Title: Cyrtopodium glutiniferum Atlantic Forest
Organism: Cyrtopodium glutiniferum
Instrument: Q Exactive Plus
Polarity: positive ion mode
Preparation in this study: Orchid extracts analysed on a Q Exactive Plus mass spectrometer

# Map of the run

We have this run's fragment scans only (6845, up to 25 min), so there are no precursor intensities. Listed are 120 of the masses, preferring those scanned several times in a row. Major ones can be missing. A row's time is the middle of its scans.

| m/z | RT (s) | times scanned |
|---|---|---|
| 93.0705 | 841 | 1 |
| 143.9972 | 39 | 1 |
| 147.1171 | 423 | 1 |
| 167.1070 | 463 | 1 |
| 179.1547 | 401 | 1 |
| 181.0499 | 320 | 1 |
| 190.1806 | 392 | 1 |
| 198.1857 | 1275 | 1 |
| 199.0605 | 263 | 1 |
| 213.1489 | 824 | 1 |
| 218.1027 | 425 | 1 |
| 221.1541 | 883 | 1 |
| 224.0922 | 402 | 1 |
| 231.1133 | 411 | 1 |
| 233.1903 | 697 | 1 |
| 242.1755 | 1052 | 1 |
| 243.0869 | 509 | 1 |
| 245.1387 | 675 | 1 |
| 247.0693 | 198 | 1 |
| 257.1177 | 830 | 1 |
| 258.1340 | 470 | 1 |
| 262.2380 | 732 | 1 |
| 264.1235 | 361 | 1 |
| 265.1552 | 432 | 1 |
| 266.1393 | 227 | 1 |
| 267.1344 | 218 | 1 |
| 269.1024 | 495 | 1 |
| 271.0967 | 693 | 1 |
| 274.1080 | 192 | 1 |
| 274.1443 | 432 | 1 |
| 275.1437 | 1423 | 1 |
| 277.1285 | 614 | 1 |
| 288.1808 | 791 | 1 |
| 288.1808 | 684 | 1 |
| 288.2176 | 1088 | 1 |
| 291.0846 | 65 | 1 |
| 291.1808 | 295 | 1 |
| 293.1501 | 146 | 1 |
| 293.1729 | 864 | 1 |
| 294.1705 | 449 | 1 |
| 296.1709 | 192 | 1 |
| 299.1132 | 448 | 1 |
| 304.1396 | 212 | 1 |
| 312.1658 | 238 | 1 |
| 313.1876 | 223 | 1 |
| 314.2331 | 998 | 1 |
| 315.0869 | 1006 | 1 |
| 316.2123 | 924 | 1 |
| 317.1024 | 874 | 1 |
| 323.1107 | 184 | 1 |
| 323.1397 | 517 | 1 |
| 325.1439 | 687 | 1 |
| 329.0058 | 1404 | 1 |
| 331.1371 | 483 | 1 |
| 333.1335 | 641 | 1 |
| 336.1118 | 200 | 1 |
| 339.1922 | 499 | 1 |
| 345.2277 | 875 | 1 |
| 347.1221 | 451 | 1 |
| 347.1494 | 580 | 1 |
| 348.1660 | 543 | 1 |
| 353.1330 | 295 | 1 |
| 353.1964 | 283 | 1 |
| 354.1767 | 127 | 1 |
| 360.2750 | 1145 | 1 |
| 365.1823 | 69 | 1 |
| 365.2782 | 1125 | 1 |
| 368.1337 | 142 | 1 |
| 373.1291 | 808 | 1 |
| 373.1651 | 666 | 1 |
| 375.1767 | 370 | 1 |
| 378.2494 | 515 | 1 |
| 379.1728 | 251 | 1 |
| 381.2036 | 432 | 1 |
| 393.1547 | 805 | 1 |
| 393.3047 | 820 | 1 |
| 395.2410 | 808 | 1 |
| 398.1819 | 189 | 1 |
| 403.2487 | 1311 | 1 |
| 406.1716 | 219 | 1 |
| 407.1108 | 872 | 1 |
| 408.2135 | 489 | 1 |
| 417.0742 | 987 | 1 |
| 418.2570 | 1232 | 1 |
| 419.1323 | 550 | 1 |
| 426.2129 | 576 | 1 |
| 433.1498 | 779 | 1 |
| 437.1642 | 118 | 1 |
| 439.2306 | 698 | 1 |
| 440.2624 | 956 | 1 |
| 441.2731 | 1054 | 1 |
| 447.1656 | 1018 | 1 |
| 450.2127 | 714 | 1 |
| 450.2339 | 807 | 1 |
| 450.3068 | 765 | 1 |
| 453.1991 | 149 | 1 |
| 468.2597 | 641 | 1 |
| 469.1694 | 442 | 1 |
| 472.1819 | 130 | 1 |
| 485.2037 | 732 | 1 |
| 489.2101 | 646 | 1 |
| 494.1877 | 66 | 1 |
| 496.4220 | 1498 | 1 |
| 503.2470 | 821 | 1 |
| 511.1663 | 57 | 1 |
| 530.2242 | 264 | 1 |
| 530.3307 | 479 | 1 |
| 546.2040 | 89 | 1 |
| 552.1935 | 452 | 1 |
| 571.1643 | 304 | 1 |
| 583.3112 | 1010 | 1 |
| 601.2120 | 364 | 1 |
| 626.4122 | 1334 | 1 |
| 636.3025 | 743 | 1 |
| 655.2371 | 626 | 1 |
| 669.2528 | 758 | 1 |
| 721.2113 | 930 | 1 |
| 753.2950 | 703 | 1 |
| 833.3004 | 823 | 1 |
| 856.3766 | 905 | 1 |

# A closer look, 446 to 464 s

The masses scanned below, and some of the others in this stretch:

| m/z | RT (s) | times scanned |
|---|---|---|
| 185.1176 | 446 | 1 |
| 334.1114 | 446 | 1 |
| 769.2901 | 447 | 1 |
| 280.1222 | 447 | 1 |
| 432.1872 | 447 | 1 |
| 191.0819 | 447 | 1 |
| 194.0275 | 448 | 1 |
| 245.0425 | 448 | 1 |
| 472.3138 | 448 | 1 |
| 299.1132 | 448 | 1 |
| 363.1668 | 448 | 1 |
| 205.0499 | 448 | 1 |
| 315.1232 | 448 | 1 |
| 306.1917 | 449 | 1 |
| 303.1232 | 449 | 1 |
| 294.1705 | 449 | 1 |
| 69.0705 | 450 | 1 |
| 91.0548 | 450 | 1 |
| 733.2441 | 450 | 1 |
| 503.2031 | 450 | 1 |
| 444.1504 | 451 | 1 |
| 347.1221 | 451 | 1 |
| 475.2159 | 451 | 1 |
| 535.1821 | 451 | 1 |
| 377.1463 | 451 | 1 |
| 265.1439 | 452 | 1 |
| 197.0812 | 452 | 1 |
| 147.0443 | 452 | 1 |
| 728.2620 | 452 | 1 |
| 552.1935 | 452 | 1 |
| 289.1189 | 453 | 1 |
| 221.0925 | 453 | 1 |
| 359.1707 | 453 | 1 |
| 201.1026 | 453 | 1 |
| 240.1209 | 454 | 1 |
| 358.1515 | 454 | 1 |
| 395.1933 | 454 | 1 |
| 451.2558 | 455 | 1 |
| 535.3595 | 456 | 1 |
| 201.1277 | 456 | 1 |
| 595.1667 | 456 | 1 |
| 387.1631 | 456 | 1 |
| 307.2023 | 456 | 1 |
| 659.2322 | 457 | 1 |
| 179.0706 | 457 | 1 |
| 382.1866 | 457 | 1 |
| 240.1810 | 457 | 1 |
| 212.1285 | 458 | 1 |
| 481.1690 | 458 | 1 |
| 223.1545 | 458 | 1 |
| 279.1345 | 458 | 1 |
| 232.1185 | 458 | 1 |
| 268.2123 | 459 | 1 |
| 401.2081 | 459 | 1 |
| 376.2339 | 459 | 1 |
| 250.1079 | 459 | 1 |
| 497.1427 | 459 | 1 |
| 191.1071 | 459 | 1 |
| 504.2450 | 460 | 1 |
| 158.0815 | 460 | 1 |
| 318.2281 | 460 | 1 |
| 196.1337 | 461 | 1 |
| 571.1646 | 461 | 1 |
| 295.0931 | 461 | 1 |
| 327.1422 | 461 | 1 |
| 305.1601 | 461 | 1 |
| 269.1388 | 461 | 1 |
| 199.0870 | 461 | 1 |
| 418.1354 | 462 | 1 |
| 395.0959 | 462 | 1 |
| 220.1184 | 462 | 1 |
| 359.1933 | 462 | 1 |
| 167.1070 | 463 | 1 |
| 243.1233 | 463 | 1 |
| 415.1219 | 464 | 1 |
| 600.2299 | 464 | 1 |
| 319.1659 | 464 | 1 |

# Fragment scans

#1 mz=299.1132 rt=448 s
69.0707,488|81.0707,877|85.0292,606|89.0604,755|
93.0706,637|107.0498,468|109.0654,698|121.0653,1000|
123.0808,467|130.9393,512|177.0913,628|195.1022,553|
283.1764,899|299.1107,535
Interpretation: Mass differences fit C6H8O6 to 123.0808. Fragments with one fitting formula: 123.0808 C8H11O+, 121.0653 C8H9O+, 109.0654 C7H9O+, 107.0498 C7H7O+, 93.0706 C7H9+, 89.0604 C4H9O2+, 85.0292 C4H5O2+, 81.0707 C6H9+, 69.0707 C5H9+.

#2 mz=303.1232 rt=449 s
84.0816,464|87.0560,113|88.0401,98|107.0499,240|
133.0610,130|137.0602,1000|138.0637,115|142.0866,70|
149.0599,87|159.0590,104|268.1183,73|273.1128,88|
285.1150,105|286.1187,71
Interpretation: Tentative formulas, best first: C11H20N4O4P+ 0.25. Fragments with one fitting formula: 142.0866 C7H12NO2+, 107.0499 C7H7O+, 88.0401 C3H6NO2+, 87.0560 C3H7N2O+, 84.0816 C5H10N+.

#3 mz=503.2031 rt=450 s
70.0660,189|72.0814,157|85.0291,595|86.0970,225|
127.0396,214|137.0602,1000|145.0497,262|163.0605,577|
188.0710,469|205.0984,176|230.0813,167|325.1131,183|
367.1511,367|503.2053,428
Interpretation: Fragments with one fitting formula: 127.0396 C6H7O3+, 86.0970 C5H12N+, 85.0291 C4H5O2+, 72.0814 C4H10N+.

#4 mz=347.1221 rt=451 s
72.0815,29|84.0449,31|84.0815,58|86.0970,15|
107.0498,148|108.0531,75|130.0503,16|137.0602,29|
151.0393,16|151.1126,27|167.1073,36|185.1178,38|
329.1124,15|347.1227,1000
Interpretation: Tentative composition C15H20N2NaO6+. This ion alone may not settle the call. (p = 0.79).
Peaks: 347.1227 = precursor; 329.1124 = C15H18N2NaO5+ (loss of H2O); 185.1178 = C10H17O3+; 167.1073 = C10H15O2+; 151.1126 = C10H15O+; 151.0393 = C8H7O3+; 137.0602 = C8H9O2+; 130.0503 = C5H8NO3+; 107.0498 = C7H7O+; 86.0970 = C5H12N+; 84.0815 = C5H10N+; 84.0449 = C4H6NO+; 72.0815 = C4H10N+

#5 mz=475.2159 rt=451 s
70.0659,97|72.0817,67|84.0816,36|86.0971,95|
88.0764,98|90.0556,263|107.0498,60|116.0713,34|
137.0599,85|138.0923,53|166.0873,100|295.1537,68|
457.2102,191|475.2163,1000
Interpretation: Mass differences fit C6H12O6 to 295.1537. Fragments with one fitting formula: 166.0873 C9H12NO2+, 138.0923 C8H12NO+, 116.0713 C5H10NO2+, 107.0498 C7H7O+, 90.0556 C3H8NO2+, 88.0764 C4H10NO+, 86.0971 C5H12N+, 84.0816 C5H10N+, 70.0659 C4H8N+.

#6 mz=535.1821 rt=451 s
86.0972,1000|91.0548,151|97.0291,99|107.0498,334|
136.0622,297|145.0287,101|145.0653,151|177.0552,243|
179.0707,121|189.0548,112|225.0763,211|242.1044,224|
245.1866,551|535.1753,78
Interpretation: Tentative formulas, best first: C20H24FN10O7+ 0.88. Assuming C20H24FN10O7+: peaks explained: 177.0552 C10H9O3+, 145.0653 C10H9O+, 145.0287 C9H5O2+, 136.0622 C5H6N5+, 107.0498 C7H7O+, 91.0548 C7H7+, 86.0972 C5H12N+.

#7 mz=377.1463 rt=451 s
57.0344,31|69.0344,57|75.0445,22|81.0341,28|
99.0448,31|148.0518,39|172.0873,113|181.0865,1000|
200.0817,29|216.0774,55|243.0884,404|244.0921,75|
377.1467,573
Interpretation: Likely Riboflavin, Cc1cc2nc3c(=O)[nH]c(=O)nc-3n(CC(O)C(O)C(O)CO)c2cc1C (C17H20N4O6, [M+H]+). (p = 0.72). Class: Pteridines and derivatives.
Structure candidates for C17H20N4O6 [M+H]+, most likely first: Riboflavin, Cc1cc2nc3c(=O)[nH]c(=O)nc-3n(CC(O)C(O)C(O)CO)c2cc1C (0.72); Cc1cc2nc3[nH]c(=O)n(CC(O)C(O)C(O)CO)c(=O)c3nc2cc1C (0.11); Cc1cc2nc(-c3nnco3)c(=O)n(CC(O)C(O)C(O)CO)c2cc1C (0.07); Cc1cccc2c1nc1c(=O)n(C)c(=O)nc-1n2CC(O)C(O)C(O)CO (0.04); none of these (0.06)
Peaks: 377.1467 = precursor; 216.0774 = C11H10N3O2+; 181.0865 = C10H13O3+; 172.0873 = C10H10N3+; 69.0344 = C4H5O+

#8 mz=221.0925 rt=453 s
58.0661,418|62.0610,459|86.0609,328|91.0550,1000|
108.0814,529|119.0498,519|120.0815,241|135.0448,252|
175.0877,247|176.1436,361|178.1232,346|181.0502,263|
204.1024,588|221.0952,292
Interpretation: Likely formula C11H12N2O3 ([M+H]+, ion C11H13N2O3+). (p = 0.84).
Peaks: 221.0952 = precursor; 175.0877 = C10H11N2O+ (loss of CH2O2); 135.0448 = C8H7O2+ (loss of C3H6N2O); 120.0815 = C8H10N+; 119.0498 = C8H7O+; 108.0814 = C7H10N+; 91.0550 = C7H7+; 86.0609 = C4H8NO+; 62.0610 = C2H8NO+; 58.0661 = C3H8N+

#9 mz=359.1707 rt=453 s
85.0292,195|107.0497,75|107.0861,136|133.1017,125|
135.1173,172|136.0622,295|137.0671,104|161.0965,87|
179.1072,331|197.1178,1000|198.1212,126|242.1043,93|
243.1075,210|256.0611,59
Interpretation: [M+H]+ of C17H26O8; a weak lead is CC1(C)CC(OC2OC(CO)C(O)C(O)C2O)CC2(C)OC(=O)C=C12 or something close to it. (p = 0.50).
Structure candidates for C17H26O8 [M+H]+, most likely first: CC1(C)CC(OC2OC(CO)C(O)C(O)C2O)CC2(C)OC(=O)C=C12 (0.29); none of these (0.71)
Peaks: 197.1178 = C11H17O3+; 179.1072 = C11H15O2+; 161.0965 = C11H13O+; 135.1173 = C10H15+; 133.1017 = C10H13+; 107.0861 = C8H11+; 107.0497 = C7H7O+; 85.0292 = C4H5O2+

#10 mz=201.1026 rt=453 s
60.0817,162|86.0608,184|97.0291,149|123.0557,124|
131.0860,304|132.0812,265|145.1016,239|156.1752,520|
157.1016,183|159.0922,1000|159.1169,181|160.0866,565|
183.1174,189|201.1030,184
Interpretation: Tentative composition C12H13N2O+.

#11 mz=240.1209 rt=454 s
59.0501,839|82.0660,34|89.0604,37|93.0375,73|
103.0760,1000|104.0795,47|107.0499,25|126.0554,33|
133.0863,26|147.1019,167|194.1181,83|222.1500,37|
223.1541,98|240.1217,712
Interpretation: Likely formula C10H19NO4 ([M+Na]+, ion C10H19NNaO4+). This ion alone may not settle the call. (p = 0.78).
Peaks: 240.1217 = precursor; 147.1019 = C7H15O3+ (loss of C3H4NNaO); 103.0760 = C5H11O2+; 59.0501 = C3H7O+

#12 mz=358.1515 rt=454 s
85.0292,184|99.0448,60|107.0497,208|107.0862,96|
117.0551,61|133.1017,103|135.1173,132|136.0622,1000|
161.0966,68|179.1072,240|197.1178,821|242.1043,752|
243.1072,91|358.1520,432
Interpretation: [M+H]+ of C17H19N5O4; a weak lead is OCC1OC(n2cnc3c(NCc4ccc(O)cc4)ncnc32)CC1O or something close to it. (p = 0.51). Class: Purine nucleosides.
Structure candidates for C17H19N5O4 [M+H]+, most likely first: OCC1OC(n2cnc3c(NCc4ccc(O)cc4)ncnc32)CC1O (0.12); none of these (0.88)
Peaks: 358.1520 = precursor; 242.1043 = C12H12N5O+; 197.1178 = C11H17O3+; 179.1072 = C11H15O2+; 161.0966 = C11H13O+; 136.0622 = C5H6N5+; 135.1173 = C10H15+; 133.1017 = C10H13+; 117.0551 = C5H9O3+; 107.0862 = C8H11+; 107.0497 = C7H7O+; 99.0448 = C5H7O2+; 85.0292 = C4H5O2+

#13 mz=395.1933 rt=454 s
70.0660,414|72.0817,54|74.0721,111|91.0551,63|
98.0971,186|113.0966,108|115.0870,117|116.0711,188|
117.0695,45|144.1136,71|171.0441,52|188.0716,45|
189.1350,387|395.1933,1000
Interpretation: Likely formula C18H26N4O6 ([M+H]+, ion C18H27N4O6+). (p = 0.79).
Peaks: 395.1933 = precursor; 189.1350 = C7H17N4O2+; 188.0716 = C11H10NO2+; 171.0441 = C11H7O2+; 144.1136 = C6H14N3O+; 117.0695 = C9H9+; 116.0711 = C5H10NO2+; 115.0870 = C5H11N2O+; 113.0966 = C7H13O+; 98.0971 = C6H12N+; 91.0551 = C7H7+; 72.0817 = C4H10N+; 70.0660 = C4H8N+

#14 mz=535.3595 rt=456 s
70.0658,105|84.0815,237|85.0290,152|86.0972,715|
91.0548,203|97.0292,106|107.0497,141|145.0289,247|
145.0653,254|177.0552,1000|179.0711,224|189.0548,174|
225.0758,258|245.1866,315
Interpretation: Fragments with one fitting formula: 107.0497 C7H7O+, 97.0292 C5H5O2+, 91.0548 C7H7+, 86.0972 C5H12N+, 85.0290 C4H5O2+, 84.0815 C5H10N+, 70.0658 C4H8N+.

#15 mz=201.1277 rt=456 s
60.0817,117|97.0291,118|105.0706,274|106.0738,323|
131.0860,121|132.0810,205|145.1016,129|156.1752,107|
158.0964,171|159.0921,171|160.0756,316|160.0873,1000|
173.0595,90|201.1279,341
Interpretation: The ion is C14H17O+. This ion alone may not settle the call.

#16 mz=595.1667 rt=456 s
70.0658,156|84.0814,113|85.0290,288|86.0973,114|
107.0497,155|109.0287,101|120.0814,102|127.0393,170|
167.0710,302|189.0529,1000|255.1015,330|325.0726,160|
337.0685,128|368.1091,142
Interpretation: Fragments with one fitting formula: 127.0393 C6H7O3+, 120.0814 C8H10N+, 109.0287 C6H5O2+, 107.0497 C7H7O+, 86.0973 C5H12N+, 85.0290 C4H5O2+, 84.0814 C5H10N+, 70.0658 C4H8N+.

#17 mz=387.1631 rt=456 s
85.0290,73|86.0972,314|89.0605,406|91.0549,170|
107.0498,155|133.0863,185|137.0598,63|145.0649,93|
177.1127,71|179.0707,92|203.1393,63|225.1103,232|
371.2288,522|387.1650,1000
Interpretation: Mass differences fit C6H10O5 to 225.1103. Fragments with one fitting formula: 133.0863 C6H13O3+, 107.0498 C7H7O+, 91.0549 C7H7+, 89.0605 C4H9O2+, 86.0972 C5H12N+, 85.0290 C4H5O2+.

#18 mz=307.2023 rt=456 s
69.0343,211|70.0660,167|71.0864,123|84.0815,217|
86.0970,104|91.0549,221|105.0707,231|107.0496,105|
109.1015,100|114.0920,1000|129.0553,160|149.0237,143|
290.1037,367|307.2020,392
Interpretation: Tentative composition C17H27N2O3+. This spectrum alone may not be enough to confirm it. (p = 0.72).
Peaks: 307.2020 = precursor; 149.0237 = C8H5O3+; 129.0553 = C6H9O3+; 114.0920 = C6H12NO+; 109.1015 = C8H13+; 107.0496 = C7H7O+; 105.0707 = C8H9+; 91.0549 = C7H7+; 86.0970 = C5H12N+; 84.0815 = C5H10N+; 71.0864 = C5H11+; 70.0660 = C4H8N+; 69.0343 = C4H5O+

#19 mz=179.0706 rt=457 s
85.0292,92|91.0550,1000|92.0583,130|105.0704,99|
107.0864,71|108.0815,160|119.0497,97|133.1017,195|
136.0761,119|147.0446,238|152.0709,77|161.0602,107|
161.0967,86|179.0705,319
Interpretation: Likely formula C10H10O3 ([M+H]+, ion C10H11O3+). (p = 0.78).
Peaks: 179.0705 = precursor; 161.0602 = C10H9O2+ (loss of H2O); 147.0446 = C9H7O2+ (loss of CH4O); 119.0497 = C8H7O+ (loss of C2H4O2); 107.0864 = C8H11+ (loss of C2O3); 105.0704 = C8H9+ (loss of C2H2O3); 91.0550 = C7H7+ (loss of C3H4O3); 85.0292 = C4H5O2+ (loss of C6H6O)

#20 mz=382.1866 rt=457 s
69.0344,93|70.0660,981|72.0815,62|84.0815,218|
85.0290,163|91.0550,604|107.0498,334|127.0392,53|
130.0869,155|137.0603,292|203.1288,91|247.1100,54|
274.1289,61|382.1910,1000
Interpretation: Tentative formulas, best first: C19H28NO7+ 0.79. Assuming C19H28NO7+: peaks explained: 203.1288 C10H19O4+, 137.0603 C8H9O2+, 127.0392 C6H7O3+, 107.0498 C7H7O+, 91.0550 C7H7+, 85.0290 C4H5O2+, 69.0344 C4H5O+.

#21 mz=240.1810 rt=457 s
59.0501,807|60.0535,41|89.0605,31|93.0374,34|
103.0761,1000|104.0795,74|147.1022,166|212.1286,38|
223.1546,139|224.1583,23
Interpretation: Tetraglyme, COCCOCCOCCOCCOC; C10H22O5, [M+NH4]+. No standard was run. (p = 0.99). Class: Organooxygen compounds.
Structure candidates for C10H22O5 [M+NH4]+, most likely first: Tetraglyme, COCCOCCOCCOCCOC (0.99); none of these (0.01)
Peaks: 223.1546 = C10H23O5+ (loss of NH3); 147.1022 = C7H15O3+ (piece *CCOCCOCCOC); 103.0761 = C5H11O2+ (piece *CCOCCOC); 59.0501 = C3H7O+

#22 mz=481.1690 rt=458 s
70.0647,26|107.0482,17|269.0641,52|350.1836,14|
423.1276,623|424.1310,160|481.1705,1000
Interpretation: Tentative composition C21H30NaO11+. (p = 0.82).
Peaks: 481.1705 = precursor; 423.1276 = C18H24NaO10+ (loss of C3H6O); 269.0641 = C10H14NaO7+

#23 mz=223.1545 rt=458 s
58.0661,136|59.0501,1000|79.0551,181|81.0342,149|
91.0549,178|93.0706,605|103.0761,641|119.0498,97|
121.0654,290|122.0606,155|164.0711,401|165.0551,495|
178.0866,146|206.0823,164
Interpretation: Comes out with scan 21, and the two masses fit one molecule, C10H22O5, as [M+NH4]+ there and [M+H]+ here. [M+H]+ of C10H22O5; a weak lead is Tetraglyme, COCCOCCOCCOCCOC or something close to it. (p = 0.62). Class: Organooxygen compounds.
Structure candidates for C10H22O5 [M+H]+, most likely first: Tetraglyme, COCCOCCOCCOCCOC (0.24); none of these (0.76)
Peaks: 121.0654 = C8H9O+; 103.0761 = C5H11O2+; 93.0706 = C7H9+; 91.0549 = C7H7+; 81.0342 = C5H5O+; 79.0551 = C6H7+; 59.0501 = C3H7O+

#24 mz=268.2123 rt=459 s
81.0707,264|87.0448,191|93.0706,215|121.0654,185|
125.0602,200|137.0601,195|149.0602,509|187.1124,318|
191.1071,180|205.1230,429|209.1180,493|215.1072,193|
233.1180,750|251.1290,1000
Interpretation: Unknown.

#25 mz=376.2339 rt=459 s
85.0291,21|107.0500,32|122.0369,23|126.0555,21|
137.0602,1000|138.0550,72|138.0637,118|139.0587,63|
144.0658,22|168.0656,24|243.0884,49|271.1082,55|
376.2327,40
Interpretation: Tentative composition C18H34NO7+. (p = 0.51).
Peaks: 376.2327 = precursor; 138.0550 = C7H8NO2+; 137.0602 = C8H9O2+

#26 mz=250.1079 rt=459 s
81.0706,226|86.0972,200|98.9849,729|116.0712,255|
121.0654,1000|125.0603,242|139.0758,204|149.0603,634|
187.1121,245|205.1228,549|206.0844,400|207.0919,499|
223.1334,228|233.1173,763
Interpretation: The ion is C13H16NO4+. This ion alone may not settle the call.

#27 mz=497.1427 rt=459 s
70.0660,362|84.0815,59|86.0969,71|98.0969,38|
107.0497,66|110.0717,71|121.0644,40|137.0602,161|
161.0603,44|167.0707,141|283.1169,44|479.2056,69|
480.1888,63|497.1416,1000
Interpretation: Tentative formulas, best first: C22H21N6O8+ 0.09. Fragments with one fitting formula: 110.0717 C5H8N3+, 107.0497 C7H7O+, 98.0969 C6H12N+, 86.0969 C5H12N+, 84.0815 C5H10N+, 70.0660 C4H8N+.

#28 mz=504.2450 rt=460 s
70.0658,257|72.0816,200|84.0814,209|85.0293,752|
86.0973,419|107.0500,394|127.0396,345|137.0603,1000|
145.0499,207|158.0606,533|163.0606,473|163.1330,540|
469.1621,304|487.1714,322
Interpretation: Tentative composition C23H38NO11+. (p = 0.77).
Peaks: 163.1330 = C8H19O3+; 163.0606 = C6H11O5+; 158.0606 = C10H8NO+; 145.0499 = C6H9O4+; 137.0603 = C8H9O2+; 127.0396 = C6H7O3+; 107.0500 = C7H7O+; 85.0293 = C4H5O2+

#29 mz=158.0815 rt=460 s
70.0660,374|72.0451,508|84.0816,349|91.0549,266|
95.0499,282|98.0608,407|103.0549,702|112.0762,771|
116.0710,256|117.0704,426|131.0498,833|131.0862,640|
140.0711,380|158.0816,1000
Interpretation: Likely formula C7H11NO3 ([M+H]+, ion C7H12NO3+). (p = 0.73).
Peaks: 158.0816 = precursor; 140.0711 = C7H10NO2+ (loss of H2O); 116.0710 = C5H10NO2+ (loss of C2H2O); 112.0762 = C6H10NO+ (loss of CH2O2); 98.0608 = C5H8NO+ (loss of C2H4O2); 95.0499 = C6H7O+ (loss of CH5NO2); 84.0816 = C5H10N+ (loss of C2H2O3); 72.0451 = C3H6NO+ (loss of C4H6O2); 70.0660 = C4H8N+ (loss of C3H4O3)

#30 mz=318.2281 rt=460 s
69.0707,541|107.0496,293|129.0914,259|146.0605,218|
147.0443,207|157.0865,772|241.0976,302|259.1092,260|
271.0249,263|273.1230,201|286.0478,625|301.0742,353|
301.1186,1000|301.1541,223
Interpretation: Tentative composition C16H32NO5+. This spectrum alone may not be enough to confirm it. Some main peaks are unassigned, so the spectrum may be mixed.

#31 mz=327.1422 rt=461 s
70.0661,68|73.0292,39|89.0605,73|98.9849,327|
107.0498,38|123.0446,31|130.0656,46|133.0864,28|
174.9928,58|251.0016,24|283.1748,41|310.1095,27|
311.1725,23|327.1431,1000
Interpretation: Fragments with one fitting formula: 133.0864 C6H13O3+, 130.0656 C9H8N+, 123.0446 C7H7O2+, 107.0498 C7H7O+, 89.0605 C4H9O2+, 73.0292 C3H5O2+.

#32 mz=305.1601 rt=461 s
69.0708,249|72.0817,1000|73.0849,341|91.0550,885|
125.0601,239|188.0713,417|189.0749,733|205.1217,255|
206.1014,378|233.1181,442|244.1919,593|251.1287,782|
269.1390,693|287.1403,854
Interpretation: Mass differences fit 2 H2O to 269.1390, 3 H2O to 251.1287. Fragments with one fitting formula: 125.0601 C7H9O2+, 91.0550 C7H7+, 72.0817 C4H10N+.

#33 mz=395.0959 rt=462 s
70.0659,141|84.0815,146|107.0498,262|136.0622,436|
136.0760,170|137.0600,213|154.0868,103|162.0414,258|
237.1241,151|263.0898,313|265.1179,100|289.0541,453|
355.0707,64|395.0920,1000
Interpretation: Fragments with one fitting formula: 162.0414 C6H4N5O+, 154.0868 C8H12NO2+, 136.0760 C8H10NO+, 136.0622 C5H6N5+, 107.0498 C7H7O+, 84.0815 C5H10N+, 70.0659 C4H8N+.

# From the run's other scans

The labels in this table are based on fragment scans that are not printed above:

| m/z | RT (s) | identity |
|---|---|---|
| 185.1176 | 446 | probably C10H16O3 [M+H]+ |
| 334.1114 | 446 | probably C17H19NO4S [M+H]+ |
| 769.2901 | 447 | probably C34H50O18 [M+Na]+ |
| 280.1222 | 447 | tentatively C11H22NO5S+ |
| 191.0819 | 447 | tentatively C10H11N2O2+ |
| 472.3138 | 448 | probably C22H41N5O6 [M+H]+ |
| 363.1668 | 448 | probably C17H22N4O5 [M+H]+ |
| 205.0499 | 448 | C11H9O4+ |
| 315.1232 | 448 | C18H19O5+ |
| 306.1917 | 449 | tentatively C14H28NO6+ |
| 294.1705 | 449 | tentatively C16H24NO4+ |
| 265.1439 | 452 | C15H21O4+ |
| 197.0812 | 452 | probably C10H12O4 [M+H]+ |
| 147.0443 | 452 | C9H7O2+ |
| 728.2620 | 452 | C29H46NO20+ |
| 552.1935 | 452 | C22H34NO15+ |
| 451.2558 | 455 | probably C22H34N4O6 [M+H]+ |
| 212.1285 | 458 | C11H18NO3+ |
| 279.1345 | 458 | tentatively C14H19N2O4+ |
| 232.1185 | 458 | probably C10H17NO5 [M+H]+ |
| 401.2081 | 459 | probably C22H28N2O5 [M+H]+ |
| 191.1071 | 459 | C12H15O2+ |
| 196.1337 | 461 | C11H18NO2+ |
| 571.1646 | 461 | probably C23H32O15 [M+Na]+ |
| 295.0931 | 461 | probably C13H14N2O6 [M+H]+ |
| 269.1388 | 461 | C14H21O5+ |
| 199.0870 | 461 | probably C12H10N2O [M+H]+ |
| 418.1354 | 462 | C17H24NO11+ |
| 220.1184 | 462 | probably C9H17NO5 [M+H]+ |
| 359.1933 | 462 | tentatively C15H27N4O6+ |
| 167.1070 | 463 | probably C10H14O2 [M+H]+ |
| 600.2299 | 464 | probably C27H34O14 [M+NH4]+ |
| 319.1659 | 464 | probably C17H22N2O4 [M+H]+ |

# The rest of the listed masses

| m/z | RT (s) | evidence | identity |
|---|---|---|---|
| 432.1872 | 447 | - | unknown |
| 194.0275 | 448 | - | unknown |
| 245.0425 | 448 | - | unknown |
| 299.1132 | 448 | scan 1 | unknown |
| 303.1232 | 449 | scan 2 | unknown |
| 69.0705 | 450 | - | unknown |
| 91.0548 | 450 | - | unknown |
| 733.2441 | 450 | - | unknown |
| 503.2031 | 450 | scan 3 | unknown |
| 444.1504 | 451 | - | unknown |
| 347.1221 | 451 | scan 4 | tentatively C15H20N2NaO6+ |
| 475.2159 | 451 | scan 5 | unknown |
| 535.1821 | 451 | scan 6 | unknown |
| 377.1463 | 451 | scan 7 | likely Riboflavin, C17H20N4O6 [M+H]+ |
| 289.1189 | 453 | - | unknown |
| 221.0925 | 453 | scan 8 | probably C11H12N2O3 [M+H]+ |
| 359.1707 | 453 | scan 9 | tentatively CC1(C)CC(OC2OC(CO)C(O)C(O)C2O)CC2(C)OC(=O)C=C12 or an isomer, C17H26O8 [M+H]+ |
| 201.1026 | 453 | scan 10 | tentatively C12H13N2O+ |
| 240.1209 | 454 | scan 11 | probably C10H19NO4 [M+Na]+ |
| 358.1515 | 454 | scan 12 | tentatively OCC1OC(n2cnc3c(NCc4ccc(O)cc4)ncnc32)CC1O or an isomer, C17H19N5O4 [M+H]+ |
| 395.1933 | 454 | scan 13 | probably C18H26N4O6 [M+H]+ |
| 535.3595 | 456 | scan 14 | unknown |
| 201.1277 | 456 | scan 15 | probably C14H17O+ |
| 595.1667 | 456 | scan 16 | unknown |
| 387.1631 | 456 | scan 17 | unknown |
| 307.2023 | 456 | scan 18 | tentatively C17H27N2O3+ |
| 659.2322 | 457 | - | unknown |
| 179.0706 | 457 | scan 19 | probably C10H10O3 [M+H]+ |
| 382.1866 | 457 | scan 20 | unknown |
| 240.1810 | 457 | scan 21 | Tetraglyme, C10H22O5 [M+NH4]+, usually a lab contaminant |
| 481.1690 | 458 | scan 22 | tentatively C21H30NaO11+ |
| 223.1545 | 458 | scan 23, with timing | probably [M+H]+ of the molecule that gives 240.1810 (Tetraglyme), usually a lab contaminant |
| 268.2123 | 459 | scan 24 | unknown |
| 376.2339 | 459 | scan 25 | tentatively C18H34NO7+ |
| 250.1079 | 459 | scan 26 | probably C13H16NO4+ |
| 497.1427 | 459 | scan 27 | unknown |
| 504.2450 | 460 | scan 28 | tentatively C23H38NO11+ |
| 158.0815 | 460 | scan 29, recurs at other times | probably C7H11NO3 [M+H]+ (perhaps background, or a peak's tail) |
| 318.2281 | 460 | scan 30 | tentatively C16H32NO5+ (the spectrum may be mixed) |
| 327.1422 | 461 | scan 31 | unknown |
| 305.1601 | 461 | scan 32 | unknown |
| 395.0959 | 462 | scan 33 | unknown |
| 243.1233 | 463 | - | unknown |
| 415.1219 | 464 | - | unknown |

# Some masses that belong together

- At 457 s, 2 masses probably come from one molecule, Tetraglyme (C10H22O5), usually a lab contaminant: 240.1810 [M+NH4]+ and 223.1545 [M+H]+.